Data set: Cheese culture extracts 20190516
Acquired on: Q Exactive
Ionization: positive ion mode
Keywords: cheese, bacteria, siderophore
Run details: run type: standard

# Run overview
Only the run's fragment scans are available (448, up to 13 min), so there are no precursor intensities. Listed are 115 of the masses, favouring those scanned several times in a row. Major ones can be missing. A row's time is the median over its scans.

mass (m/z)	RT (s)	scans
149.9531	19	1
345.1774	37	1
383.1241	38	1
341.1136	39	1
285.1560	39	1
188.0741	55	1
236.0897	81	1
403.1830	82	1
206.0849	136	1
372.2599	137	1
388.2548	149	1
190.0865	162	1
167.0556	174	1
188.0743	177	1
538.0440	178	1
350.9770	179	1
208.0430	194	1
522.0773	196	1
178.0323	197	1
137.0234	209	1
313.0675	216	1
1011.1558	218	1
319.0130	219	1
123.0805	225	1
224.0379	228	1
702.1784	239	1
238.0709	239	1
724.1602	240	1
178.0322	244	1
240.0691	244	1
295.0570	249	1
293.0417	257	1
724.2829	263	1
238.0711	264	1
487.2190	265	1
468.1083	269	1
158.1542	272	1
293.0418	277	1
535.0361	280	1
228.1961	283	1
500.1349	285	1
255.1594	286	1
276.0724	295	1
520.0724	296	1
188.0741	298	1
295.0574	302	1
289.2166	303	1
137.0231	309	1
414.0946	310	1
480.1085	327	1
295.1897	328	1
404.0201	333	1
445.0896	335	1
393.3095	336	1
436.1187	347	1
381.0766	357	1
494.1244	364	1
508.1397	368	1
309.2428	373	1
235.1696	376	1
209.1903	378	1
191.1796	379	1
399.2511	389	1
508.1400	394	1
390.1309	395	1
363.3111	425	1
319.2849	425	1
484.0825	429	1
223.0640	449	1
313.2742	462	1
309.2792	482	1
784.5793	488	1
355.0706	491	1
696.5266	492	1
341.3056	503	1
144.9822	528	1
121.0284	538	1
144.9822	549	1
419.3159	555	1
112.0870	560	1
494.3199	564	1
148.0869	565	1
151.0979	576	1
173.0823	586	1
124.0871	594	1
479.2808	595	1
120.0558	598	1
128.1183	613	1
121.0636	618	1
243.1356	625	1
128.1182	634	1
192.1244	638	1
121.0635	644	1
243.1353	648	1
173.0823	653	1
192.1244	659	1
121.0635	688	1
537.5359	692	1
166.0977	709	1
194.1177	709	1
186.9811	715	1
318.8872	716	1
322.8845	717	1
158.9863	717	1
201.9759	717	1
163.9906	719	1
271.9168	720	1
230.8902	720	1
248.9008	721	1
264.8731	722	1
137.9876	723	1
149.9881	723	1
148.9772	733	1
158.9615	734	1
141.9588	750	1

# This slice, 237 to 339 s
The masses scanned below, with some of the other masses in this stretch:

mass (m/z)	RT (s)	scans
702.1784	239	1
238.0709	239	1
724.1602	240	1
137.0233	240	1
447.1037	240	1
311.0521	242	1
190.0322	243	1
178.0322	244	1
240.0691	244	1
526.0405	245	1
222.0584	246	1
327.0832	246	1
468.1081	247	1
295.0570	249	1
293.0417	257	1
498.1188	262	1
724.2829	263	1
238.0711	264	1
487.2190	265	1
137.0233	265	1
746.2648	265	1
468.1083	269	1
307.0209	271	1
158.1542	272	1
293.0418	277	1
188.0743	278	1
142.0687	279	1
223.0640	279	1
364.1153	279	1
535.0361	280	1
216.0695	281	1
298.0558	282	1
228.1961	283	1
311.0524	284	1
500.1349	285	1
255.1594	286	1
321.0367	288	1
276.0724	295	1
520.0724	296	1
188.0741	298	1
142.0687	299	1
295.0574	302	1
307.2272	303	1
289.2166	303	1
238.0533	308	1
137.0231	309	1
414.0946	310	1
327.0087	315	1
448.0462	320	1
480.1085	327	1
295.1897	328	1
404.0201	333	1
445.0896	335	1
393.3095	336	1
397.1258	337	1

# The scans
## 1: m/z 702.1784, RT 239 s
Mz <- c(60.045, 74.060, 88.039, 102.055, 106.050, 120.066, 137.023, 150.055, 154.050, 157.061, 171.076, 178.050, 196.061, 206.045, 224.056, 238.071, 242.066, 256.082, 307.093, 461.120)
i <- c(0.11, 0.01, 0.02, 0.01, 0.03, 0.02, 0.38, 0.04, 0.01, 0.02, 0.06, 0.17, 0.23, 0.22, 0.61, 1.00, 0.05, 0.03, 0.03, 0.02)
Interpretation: The ion is C31H32N3O16+. Confidence 0.97.
Fragment ions:
  60.045 = C2H6NO+
  137.023 = C7H5O3+
  150.055 = C8H8NO2+
  171.076 = C7H11N2O3+
  178.050 = C9H8NO3+
  196.061 = C9H10NO4+
  206.045 = C10H8NO4+
  224.056 = C10H10NO5+
  238.071 = C11H12NO5+
  242.066 = C10H12NO6+

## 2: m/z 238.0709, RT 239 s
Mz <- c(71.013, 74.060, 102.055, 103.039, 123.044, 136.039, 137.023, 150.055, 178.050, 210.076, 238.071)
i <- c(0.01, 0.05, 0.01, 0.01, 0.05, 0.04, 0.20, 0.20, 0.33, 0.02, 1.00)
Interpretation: C11H12NO5+; most likely C11H11NO5 as [M+H]+. No structure assigned. Confidence 0.93. Likely class: Carboxylic acids and derivatives.
Candidates for C11H11NO5 [M+H]+, with the chance of each:
  COC(=O)C1COC(c2cccc(O)c2O)=N1 (in silico), p=10%
  COC(=O)C1COC(c2ccc(O)cc2O)=N1 (in silico), p=3%
  none of these, p=87%
Fragment ions:
  74.060 = C3H8NO+
  102.055 = C4H8NO2+
  123.044 = C7H7O2+
  136.039 = C7H6NO2+
  137.023 = C7H5O3+
  150.055 = C8H8NO2+ (loss of C3H4O3)
  178.050 = C9H8NO3+ (loss of C2H4O2)
  210.076 = C10H12NO4+ (loss of CO)
  238.071 = C11H12NO5+ precursor

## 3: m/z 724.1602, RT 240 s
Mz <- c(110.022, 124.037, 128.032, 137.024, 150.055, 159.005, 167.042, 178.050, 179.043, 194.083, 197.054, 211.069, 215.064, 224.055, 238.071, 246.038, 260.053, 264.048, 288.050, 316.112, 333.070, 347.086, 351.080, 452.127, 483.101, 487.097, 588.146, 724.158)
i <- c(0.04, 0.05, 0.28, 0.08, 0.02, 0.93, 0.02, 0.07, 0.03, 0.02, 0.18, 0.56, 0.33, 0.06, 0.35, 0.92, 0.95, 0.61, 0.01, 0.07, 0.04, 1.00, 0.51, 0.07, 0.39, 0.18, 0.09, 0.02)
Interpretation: C31H31N3NaO16+; most likely C31H31N3O16 as [M+Na]+. No structure assigned. Confidence 0.99.
Candidates for C31H31N3O16 [M+Na]+, with the chance of each:
  COC(=O)C(COC(=O)C(COC(=O)C(CO)NC(=O)c1cccc(O)c1O)NC(=O)c1cccc(O)c1O)NC(=O)c1cccc(O)c1O (in silico), p=9%
  CC(OC(=O)C(COC(=O)C(CO)NC(=O)c1cccc(O)c1O)NC(=O)c1cccc(O)c1O)C(NC(=O)c1cccc(O)c1O)C(=O)O (in silico), p=3%
  none of these, p=88%
Fragment ions:
  110.022 = C3H5NNaO2+
  124.037 = C4H7NNaO2+
  128.032 = C3H7NNaO3+
  137.024 = C7H5O3+
  159.005 = C7H4NaO3+
  178.050 = C9H8NO3+
  197.054 = C6H10N2NaO4+
  211.069 = C7H12N2NaO4+
  215.064 = C6H12N2NaO5+
  224.055 = C10H10NO5+
  238.071 = C11H12NO5+
  246.038 = C10H9NNaO5+
  260.053 = C11H11NNaO5+
  264.048 = C10H11NNaO6+
  483.101 = C21H20N2NaO10+
  487.097 = C20H20N2NaO11+
  724.158 = C31H31N3NaO16+ precursor

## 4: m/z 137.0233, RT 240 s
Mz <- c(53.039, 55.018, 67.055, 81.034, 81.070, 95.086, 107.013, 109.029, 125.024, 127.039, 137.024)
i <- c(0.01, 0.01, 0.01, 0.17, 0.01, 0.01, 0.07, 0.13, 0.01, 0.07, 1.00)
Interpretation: The ion is C7H5O3+. Confidence 1.00.
Fragment ions:
  53.039 = C4H5+ (loss of C3O3)
  55.018 = C3H3O+ (loss of C4H2O2)
  81.034 = C5H5O+ (loss of C2O2)
  109.029 = C6H5O2+ (loss of CO)
  137.024 = C7H5O3+ precursor

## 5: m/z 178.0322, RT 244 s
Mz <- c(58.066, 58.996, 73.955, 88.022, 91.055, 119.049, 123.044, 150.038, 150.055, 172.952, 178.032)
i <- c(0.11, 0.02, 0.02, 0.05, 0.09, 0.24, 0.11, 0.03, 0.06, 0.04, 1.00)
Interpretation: The ion is C9H8NOS+. Possibly formed in the source. Confidence 0.96.
Fragment ions:
  58.996 = C2H3S+
  91.055 = C7H7+ (loss of C2HNOS)
  119.049 = C8H7O+ (loss of CHNS)
  150.038 = C8H8NS+ (loss of CO)
  178.032 = C9H8NOS+ precursor

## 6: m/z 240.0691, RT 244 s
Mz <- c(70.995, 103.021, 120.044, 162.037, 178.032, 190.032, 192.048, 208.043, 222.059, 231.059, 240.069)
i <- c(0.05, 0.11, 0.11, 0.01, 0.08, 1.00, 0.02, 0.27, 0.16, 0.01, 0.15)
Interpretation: C11H14NO3S+; most likely C11H13NO3S as [M+H]+. No structure assigned. Confidence 0.97.
Candidates for C11H13NO3S [M+H]+, with the chance of each:
  COC(O)C1CSC(c2ccccc2O)=N1 (in silico), p=9%
  COCC1(O)CSC(c2ccccc2O)=N1 (in silico), p=4%
  COC1(CO)CSC(c2ccccc2O)=N1 (in silico), p=3%
  COC1SC(c2ccccc2O)=NC1CO (in silico), p=3%
  none of these, p=81%
Fragment ions:
  70.995 = C3H3S+
  103.021 = C4H7OS+
  120.044 = C7H6NO+
  178.032 = C9H8NOS+ (loss of C2H6O2)
  190.032 = C10H8NOS+
  208.043 = C10H10NO2S+ (loss of CH4O)
  222.059 = C11H12NO2S+ (loss of H2O)
  240.069 = C11H14NO3S+ precursor

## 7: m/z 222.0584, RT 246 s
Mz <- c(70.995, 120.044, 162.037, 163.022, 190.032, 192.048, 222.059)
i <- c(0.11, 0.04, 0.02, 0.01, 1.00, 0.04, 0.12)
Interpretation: Elutes with scan 6, and the two masses fit one molecule, C11H13NO3S, as [M+H]+ there and [M+H-H2O]+ here. The ion is then C11H12NO2S+.
Fragment ions:
  70.995 = C3H3S+
  190.032 = C10H8NOS+ (loss of CH4O)
  222.059 = C11H12NO2S+ precursor

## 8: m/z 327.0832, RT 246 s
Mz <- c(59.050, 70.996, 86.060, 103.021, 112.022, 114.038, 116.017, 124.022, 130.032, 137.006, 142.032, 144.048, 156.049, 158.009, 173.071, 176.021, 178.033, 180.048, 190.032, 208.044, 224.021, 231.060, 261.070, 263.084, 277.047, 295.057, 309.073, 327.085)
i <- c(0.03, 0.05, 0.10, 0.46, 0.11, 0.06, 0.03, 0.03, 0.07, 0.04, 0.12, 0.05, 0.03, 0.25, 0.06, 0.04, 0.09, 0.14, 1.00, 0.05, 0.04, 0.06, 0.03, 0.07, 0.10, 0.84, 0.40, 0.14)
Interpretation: C14H19N2O3S2+; most likely C14H18N2O3S2 as [M+H]+. No structure assigned. Confidence 1.00.
Candidates for C14H18N2O3S2 [M+H]+, with the chance of each:
  COC(O)C1CSC(C2CSC(c3ccccc3O)=N2)N1 (in silico), p=20%
  none of these, p=80%
Fragment ions:
  70.996 = C3H3S+
  86.060 = C4H8NO+
  103.021 = C4H7OS+
  112.022 = C5H6NS+
  114.038 = C5H8NS+
  130.032 = C5H8NOS+
  137.006 = C7H5OS+
  142.032 = C6H8NOS+
  144.048 = C6H10NOS+
  158.009 = C6H8NS2+
  173.071 = C10H9N2O+
  178.033 = C9H8NOS+
  180.048 = C9H10NOS+
  190.032 = C10H8NOS+
  208.044 = C10H10NO2S+
  231.060 = C12H11N2OS+
  263.084 = C13H15N2O2S+ (loss of CH4OS)
  277.047 = C13H13N2OS2+
  295.057 = C13H15N2O2S2+ (loss of CH4O)
  309.073 = C14H17N2O2S2+ (loss of H2O)
  327.085 = C14H19N2O3S2+ precursor

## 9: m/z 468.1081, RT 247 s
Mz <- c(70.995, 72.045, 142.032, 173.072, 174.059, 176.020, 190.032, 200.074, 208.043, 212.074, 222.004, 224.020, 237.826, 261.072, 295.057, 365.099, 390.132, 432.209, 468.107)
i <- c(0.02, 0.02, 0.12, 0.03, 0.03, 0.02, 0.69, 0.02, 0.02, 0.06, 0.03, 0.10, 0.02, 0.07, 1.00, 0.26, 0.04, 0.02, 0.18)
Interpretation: C20H26N3O4S3+; most likely C20H25N3O4S3 as [M+H]+. No structure assigned. Confidence 0.93. Likely class: Carboxylic acids and derivatives.
Candidates for C20H25N3O4S3 [M+H]+, with the chance of each:
  CC(C)(C1=NC(C(=O)O)CS1)C(O)C1CSC(C2CSC(c3ccccc3O)=N2)N1 (in silico), p=13%
  CC(C1=NC(C)(C(=O)O)CS1)C(O)C1CSC(C2CSC(c3ccccc3O)=N2)N1 (in silico), p=6%
  COC(=O)C1(C)CSC(CC(O)C2CSC(C3CSC(c4ccccc4O)=N3)N2)=N1 (in silico), p=4%
  none of these, p=77%
Fragment ions:
  142.032 = C6H8NOS+
  190.032 = C10H8NOS+
  212.074 = C10H14NO2S+
  224.020 = C10H10NOS2+
  295.057 = C13H15N2O2S2+
  365.099 = C17H21N2O3S2+
  468.107 = C20H26N3O4S3+ precursor

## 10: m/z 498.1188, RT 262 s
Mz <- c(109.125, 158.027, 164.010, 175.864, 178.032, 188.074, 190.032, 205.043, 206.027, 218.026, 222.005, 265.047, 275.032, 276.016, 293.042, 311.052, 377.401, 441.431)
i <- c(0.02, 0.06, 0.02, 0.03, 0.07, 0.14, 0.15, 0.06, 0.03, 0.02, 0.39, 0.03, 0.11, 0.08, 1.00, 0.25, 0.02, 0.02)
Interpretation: C21H28N3O5S3+; most likely C21H27N3O5S3 as [M+H]+. No structure assigned. Confidence 0.97. Likely class: Carboxylic acids and derivatives.
Fragment ions:
  158.027 = C6H8NO2S+
  178.032 = C9H8NOS+
  188.074 = C8H14NO2S+
  190.032 = C10H8NOS+
  205.043 = C10H9N2OS+
  222.005 = C10H8NOS2+
  275.032 = C13H11N2OS2+
  276.016 = C13H10NO2S2+
  293.042 = C13H13N2O2S2+
  311.052 = C13H15N2O3S2+

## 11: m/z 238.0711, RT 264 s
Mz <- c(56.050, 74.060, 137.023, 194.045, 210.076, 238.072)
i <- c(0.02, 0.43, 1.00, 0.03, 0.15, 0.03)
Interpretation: Best ion formula, uncertain: C11H12NO5+. Confidence 0.63.
Candidates for C11H11NO5 [M+H]+, with the chance of each:
  CC1OC(c2cccc(O)c2O)=NC1C(=O)O, p=7%
  CC1OC(=O)C1NC(=O)c1cccc(O)c1O, p=4%
  none of these, p=89%
Fragment ions:
  74.060 = C3H8NO+
  137.023 = C7H5O3+
  210.076 = C10H12NO4+ (loss of CO)
  238.072 = C11H12NO5+ precursor

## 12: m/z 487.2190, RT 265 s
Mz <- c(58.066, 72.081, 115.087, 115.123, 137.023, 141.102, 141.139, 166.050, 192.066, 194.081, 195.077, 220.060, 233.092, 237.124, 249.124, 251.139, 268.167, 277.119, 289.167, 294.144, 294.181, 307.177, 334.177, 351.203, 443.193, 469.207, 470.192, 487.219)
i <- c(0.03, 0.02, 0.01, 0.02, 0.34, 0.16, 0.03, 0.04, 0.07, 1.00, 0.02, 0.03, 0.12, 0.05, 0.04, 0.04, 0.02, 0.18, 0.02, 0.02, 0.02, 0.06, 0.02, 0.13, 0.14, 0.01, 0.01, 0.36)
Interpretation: C24H31N4O7+; most likely C24H30N4O7 as [M+H]+. No structure assigned. Confidence 0.96.
Candidates, with the chance of each:
  CC1OC(c2cccc(O)c2O)=NC1C(=O)NCCCNCCCNC(=O)c1cccc(O)c1O as [M+H]+ (in silico), p=19%
  CC(O)C(NC(=O)c1cccc(O)c1O)C(=O)NCCCNCCCNC(=O)c1cccc(O)c1O as [M+H-H2O]+, p=6%
  none of these, p=75%
Fragment ions:
  137.023 = C7H5O3+
  141.102 = C7H13N2O+
  192.066 = C10H10NO3+
  194.081 = C10H12NO3+
  233.092 = C12H13N2O3+
  237.124 = C12H17N2O3+
  249.124 = C13H17N2O3+
  251.139 = C13H19N2O3+
  277.119 = C14H17N2O4+
  351.203 = C17H27N4O4+
  443.193 = C22H27N4O6+ (loss of C2H4O)
  487.219 = C24H31N4O7+ precursor

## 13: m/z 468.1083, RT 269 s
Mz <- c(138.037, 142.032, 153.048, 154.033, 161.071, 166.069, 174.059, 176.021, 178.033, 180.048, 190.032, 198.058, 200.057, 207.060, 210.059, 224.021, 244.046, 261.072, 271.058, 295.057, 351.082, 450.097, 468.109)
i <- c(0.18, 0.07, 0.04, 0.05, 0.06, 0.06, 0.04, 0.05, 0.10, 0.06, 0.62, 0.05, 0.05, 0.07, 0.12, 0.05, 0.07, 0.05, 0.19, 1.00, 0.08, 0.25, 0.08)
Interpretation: C20H26N3O4S3+; most likely C20H25N3O4S3 as [M+H]+. No structure assigned. Confidence 0.96.
Fragment ions:
  138.037 = C7H8NS+
  142.032 = C6H8NOS+
  161.071 = C9H9N2O+
  166.069 = C9H12NS+
  174.059 = C7H12NO2S+
  178.033 = C9H8NOS+
  180.048 = C9H10NOS+
  190.032 = C10H8NOS+
  198.058 = C9H12NO2S+
  200.057 = C9H14NS2+
  207.060 = C10H11N2OS+
  210.059 = C10H12NO2S+
  224.021 = C10H10NOS2+
  244.046 = C10H14NO2S2+
  295.057 = C13H15N2O2S2+
  450.097 = C20H24N3O3S3+ (loss of H2O)
  468.109 = C20H26N3O4S3+ precursor

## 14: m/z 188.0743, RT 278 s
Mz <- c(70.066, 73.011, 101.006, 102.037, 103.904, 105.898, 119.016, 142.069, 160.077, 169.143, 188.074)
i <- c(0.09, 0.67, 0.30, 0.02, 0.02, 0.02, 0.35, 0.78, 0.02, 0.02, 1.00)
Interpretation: The ion is C8H14NO2S+. Confidence 1.00.
Fragment ions:
  70.066 = C4H8N+
  73.011 = C3H5S+
  101.006 = C4H5OS+ (loss of C4H9NO)
  119.016 = C4H7O2S+ (loss of C4H7N)
  142.069 = C7H12NS+ (loss of CH2O2)
  188.074 = C8H14NO2S+ precursor

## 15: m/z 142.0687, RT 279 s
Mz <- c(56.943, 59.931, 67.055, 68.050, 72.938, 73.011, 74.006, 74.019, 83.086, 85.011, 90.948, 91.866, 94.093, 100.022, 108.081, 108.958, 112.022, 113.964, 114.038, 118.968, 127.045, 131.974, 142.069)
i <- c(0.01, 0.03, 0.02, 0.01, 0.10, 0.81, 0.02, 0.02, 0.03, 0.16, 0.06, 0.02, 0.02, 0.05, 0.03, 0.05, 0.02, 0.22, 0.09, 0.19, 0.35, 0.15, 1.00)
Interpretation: The ion is C7H12NS+. Possibly formed in the source. Confidence 1.00.
Fragment ions:
  73.011 = C3H5S+ (loss of C4H7N)
  85.011 = C4H5S+ (loss of C3H7N)
  100.022 = C4H6NS+ (loss of C3H6)
  114.038 = C5H8NS+ (loss of C2H4)
  142.069 = C7H12NS+ precursor

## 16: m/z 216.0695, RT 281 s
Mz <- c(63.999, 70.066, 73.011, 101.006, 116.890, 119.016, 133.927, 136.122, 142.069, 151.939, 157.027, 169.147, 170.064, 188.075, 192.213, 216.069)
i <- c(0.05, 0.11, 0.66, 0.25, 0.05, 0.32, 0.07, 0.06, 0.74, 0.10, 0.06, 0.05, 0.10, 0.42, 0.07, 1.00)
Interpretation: The ion is C9H14NO3S+. Confidence 0.91.
Fragment ions:
  70.066 = C4H8N+
  73.011 = C3H5S+
  101.006 = C4H5OS+
  119.016 = C4H7O2S+ (loss of C5H7NO)
  142.069 = C7H12NS+ (loss of C2H2O3)
  170.064 = C8H12NOS+ (loss of CH2O2)
  188.075 = C8H14NO2S+ (loss of CO)
  216.069 = C9H14NO3S+ precursor

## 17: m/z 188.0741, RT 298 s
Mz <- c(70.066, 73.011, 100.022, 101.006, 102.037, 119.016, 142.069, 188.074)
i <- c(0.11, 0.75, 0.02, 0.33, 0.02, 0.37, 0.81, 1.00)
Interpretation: The ion is C8H14NO2S+. Confidence 1.00.
Fragment ions:
  70.066 = C4H8N+
  73.011 = C3H5S+
  101.006 = C4H5OS+ (loss of C4H9NO)
  119.016 = C4H7O2S+ (loss of C4H7N)
  142.069 = C7H12NS+ (loss of CH2O2)
  188.074 = C8H14NO2S+ precursor

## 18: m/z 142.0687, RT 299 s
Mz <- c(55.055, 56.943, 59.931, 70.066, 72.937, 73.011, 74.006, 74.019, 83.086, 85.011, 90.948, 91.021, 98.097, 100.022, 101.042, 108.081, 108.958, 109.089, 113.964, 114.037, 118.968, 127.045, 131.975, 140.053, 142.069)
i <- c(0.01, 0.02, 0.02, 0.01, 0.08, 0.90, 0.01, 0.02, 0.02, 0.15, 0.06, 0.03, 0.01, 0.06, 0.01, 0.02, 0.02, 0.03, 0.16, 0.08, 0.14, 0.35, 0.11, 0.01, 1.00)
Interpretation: The ion is C7H12NS+. Possibly formed in the source. Confidence 1.00.
Fragment ions:
  73.011 = C3H5S+ (loss of C4H7N)
  85.011 = C4H5S+ (loss of C3H7N)
  100.022 = C4H6NS+ (loss of C3H6)
  114.037 = C5H8NS+ (loss of C2H4)
  142.069 = C7H12NS+ precursor

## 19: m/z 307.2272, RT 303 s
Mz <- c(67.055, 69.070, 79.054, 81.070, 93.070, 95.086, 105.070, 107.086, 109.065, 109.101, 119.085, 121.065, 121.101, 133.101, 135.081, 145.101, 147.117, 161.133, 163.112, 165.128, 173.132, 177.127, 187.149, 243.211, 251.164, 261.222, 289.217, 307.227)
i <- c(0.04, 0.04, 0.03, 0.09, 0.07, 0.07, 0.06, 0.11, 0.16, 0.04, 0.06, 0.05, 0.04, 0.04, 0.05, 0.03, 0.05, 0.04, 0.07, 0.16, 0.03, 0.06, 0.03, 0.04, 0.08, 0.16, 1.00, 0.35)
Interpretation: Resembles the [M+H-2H2O]+ spectrum of FA 18:2;O3 (m/z 293.2111); the precursor differs by +CH2. That gives C19H31O3+. Most simply one more CH2 (methylated form or homolog), position undetermined. The link is tentative.
Fragment ions:
  67.055 = C5H7+
  69.070 = C5H9+
  79.054 = C6H7+
  81.070 = C6H9+
  93.070 = C7H9+
  95.086 = C7H11+
  105.070 = C8H9+
  107.086 = C8H11+
  109.065 = C7H9O+
  109.101 = C8H13+
  119.085 = C9H11+
  121.065 = C8H9O+
  121.101 = C9H13+
  133.101 = C10H13+
  135.081 = C9H11O+
  145.101 = C11H13+
  147.117 = C11H15+
  161.133 = C12H17+
  163.112 = C11H15O+
  165.128 = C11H17O+
  173.132 = C13H17+
  177.127 = C12H17O+
  187.149 = C14H19+
  243.211 = C18H27+ (loss of CH2O2 + H2O)
  261.222 = C18H29O+ (loss of CH2O2)
  289.217 = C19H29O2+ (loss of H2O)
  307.227 = C19H31O3+ precursor

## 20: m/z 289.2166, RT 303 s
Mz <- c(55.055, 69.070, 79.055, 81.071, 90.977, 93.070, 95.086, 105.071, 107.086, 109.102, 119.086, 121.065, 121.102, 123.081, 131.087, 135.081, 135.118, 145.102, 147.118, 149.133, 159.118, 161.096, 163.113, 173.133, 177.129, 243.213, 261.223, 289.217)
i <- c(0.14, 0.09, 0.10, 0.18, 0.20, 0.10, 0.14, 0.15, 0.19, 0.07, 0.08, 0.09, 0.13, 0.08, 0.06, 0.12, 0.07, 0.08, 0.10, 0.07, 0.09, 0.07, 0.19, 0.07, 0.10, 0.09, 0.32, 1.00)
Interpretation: The ion is C19H29O2+. Confidence 0.99.
Fragment ions:
  55.055 = C4H7+
  69.070 = C5H9+
  79.055 = C6H7+
  81.071 = C6H9+
  93.070 = C7H9+
  95.086 = C7H11+
  105.071 = C8H9+
  107.086 = C8H11+
  109.102 = C8H13+
  119.086 = C9H11+
  121.065 = C8H9O+
  121.102 = C9H13+
  123.081 = C8H11O+
  131.087 = C10H11+
  135.081 = C9H11O+
  135.118 = C10H15+
  145.102 = C11H13+
  147.118 = C11H15+
  149.133 = C11H17+
  159.118 = C12H15+
  161.096 = C11H13O+
  173.133 = C13H17+
  177.129 = C12H17O+
  261.223 = C18H29O+ (loss of CO)
  289.217 = C19H29O2+ precursor

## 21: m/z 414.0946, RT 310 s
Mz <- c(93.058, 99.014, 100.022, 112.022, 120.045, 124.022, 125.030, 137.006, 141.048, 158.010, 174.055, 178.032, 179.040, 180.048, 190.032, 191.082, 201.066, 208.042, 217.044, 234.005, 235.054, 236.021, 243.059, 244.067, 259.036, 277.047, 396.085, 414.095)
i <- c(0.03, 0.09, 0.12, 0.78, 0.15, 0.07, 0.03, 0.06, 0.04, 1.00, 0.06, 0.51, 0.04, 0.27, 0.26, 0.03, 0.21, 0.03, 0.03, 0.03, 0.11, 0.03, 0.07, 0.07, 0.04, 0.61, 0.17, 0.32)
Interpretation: C20H20N3O3S2+; most likely C20H19N3O3S2 as [M+H]+. No structure assigned. Confidence 0.94.
Fragment ions:
  100.022 = C4H6NS+
  112.022 = C5H6NS+
  120.045 = C7H6NO+
  124.022 = C6H6NS+
  137.006 = C7H5OS+
  158.010 = C6H8NS2+
  174.055 = C10H8NO2+
  178.032 = C9H8NOS+
  180.048 = C9H10NOS+
  190.032 = C10H8NOS+
  201.066 = C11H9N2O2+
  243.059 = C13H11N2OS+
  259.036 = C13H11N2S2+
  277.047 = C13H13N2OS2+
  396.085 = C20H18N3O2S2+ (loss of H2O)
  414.095 = C20H20N3O3S2+ precursor

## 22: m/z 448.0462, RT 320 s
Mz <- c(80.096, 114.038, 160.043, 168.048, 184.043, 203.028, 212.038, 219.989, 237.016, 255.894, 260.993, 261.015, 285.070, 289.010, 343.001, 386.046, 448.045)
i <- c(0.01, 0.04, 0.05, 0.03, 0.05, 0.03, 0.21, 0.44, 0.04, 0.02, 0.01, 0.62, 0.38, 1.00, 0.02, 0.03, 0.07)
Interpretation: C19H18N3O4S3+; most likely C19H17N3O4S3 as [M+H]+. No structure assigned. Confidence 0.97.
Fragment ions:
  160.043 = C6H10NO2S+
  184.043 = C8H10NO2S+
  212.038 = C9H10NO3S+
  219.989 = C10H6NOS2+
  261.015 = C12H9N2OS2+
  285.070 = C15H13N2O2S+
  289.010 = C13H9N2O2S2+
  448.045 = C19H18N3O4S3+ precursor

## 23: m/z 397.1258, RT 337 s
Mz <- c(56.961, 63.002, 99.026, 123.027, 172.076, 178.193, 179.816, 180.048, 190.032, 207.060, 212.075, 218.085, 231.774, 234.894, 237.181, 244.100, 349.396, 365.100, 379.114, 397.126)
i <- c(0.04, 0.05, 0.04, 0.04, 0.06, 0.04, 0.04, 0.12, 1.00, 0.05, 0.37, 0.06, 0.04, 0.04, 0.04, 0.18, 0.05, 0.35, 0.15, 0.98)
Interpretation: C18H25N2O4S2+; most likely C18H24N2O4S2 as [M+H]+. No structure assigned. Confidence 0.95.
Candidates for C18H24N2O4S2 [M+H]+, with the chance of each:
  COC(=O)C(C)(C)C(O)C1CSC(C2CSC(c3ccccc3O)=N2)N1 (in silico), p=6%
  COC(=O)C(C)CC(O)C1CSC(C2CSC(c3ccccc3O)=N2)N1 (in silico), p=5%
  COC(=O)CCCC(O)C1CSC(C2CSC(c3ccccc3O)=N2)N1 (in silico), p=3%
  none of these, p=86%
Fragment ions:
  99.026 = C5H7S+
  123.027 = C7H7S+
  172.076 = C11H10NO+
  180.048 = C9H10NOS+
  190.032 = C10H8NOS+
  212.075 = C10H14NO2S+
  218.085 = C9H16NO3S+
  244.100 = C11H18NO3S+
  365.100 = C17H21N2O3S2+ (loss of CH4O)
  379.114 = C18H23N2O3S2+ (loss of H2O)
  397.126 = C18H25N2O4S2+ precursor

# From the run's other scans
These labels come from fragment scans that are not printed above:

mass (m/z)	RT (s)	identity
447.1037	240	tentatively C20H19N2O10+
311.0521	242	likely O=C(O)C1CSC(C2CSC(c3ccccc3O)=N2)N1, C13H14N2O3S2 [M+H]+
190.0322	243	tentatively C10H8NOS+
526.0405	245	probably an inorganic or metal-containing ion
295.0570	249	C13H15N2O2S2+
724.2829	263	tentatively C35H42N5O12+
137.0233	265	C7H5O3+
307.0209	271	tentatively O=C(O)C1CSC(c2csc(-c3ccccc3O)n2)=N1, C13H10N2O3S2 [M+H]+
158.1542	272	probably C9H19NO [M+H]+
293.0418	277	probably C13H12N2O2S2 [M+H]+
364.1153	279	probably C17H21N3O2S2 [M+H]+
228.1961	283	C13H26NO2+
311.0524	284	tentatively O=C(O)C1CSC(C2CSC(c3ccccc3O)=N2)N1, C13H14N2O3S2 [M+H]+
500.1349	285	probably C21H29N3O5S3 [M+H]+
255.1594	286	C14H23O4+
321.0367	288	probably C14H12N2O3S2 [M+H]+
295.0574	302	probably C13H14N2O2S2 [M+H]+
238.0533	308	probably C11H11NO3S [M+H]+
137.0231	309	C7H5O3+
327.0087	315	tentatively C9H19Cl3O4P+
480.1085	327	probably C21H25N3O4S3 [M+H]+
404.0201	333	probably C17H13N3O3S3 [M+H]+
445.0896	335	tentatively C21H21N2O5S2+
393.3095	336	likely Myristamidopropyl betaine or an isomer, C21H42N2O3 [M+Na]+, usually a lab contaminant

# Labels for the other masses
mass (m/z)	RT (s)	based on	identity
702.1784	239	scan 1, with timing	probably [M+H]+ of the molecule that gives 724.1602 (C31H31N3O16)
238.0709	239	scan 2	probably C11H11NO5 [M+H]+
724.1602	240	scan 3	probably C31H31N3O16 [M+Na]+
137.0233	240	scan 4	C7H5O3+
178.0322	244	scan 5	probably C9H8NOS+
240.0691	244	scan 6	probably C11H13NO3S [M+H]+
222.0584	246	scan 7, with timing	probably [M+H-H2O]+ of the molecule that gives 240.0691 (C11H13NO3S)
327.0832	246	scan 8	probably C14H18N2O3S2 [M+H]+
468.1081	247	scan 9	probably C20H25N3O4S3 [M+H]+
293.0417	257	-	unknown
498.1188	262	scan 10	probably C21H27N3O5S3 [M+H]+
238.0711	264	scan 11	tentatively C11H12NO5+
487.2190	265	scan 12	probably C24H30N4O7 [M+H]+
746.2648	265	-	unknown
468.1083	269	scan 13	probably C20H25N3O4S3 [M+H]+
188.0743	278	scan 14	C8H14NO2S+
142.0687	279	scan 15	C7H12NS+
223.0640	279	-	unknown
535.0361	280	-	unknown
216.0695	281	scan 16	C9H14NO3S+
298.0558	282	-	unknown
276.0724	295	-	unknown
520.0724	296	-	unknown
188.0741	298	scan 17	C8H14NO2S+
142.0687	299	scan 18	C7H12NS+
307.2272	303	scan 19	C19H31O3+
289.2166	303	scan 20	C19H29O2+
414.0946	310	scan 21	probably C20H19N3O3S2 [M+H]+
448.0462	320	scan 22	probably C19H17N3O4S3 [M+H]+
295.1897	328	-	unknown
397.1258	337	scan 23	probably C18H24N2O4S2 [M+H]+

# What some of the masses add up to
- At 240 s, 2 masses probably come from one molecule, C31H31N3O16: 724.1602 [M+Na]+ and 702.1784 [M+H]+.
- At 244 s, 2 masses probably come from one molecule, C11H13NO3S: 240.0691 [M+H]+ and 222.0584 [M+H-H2O]+.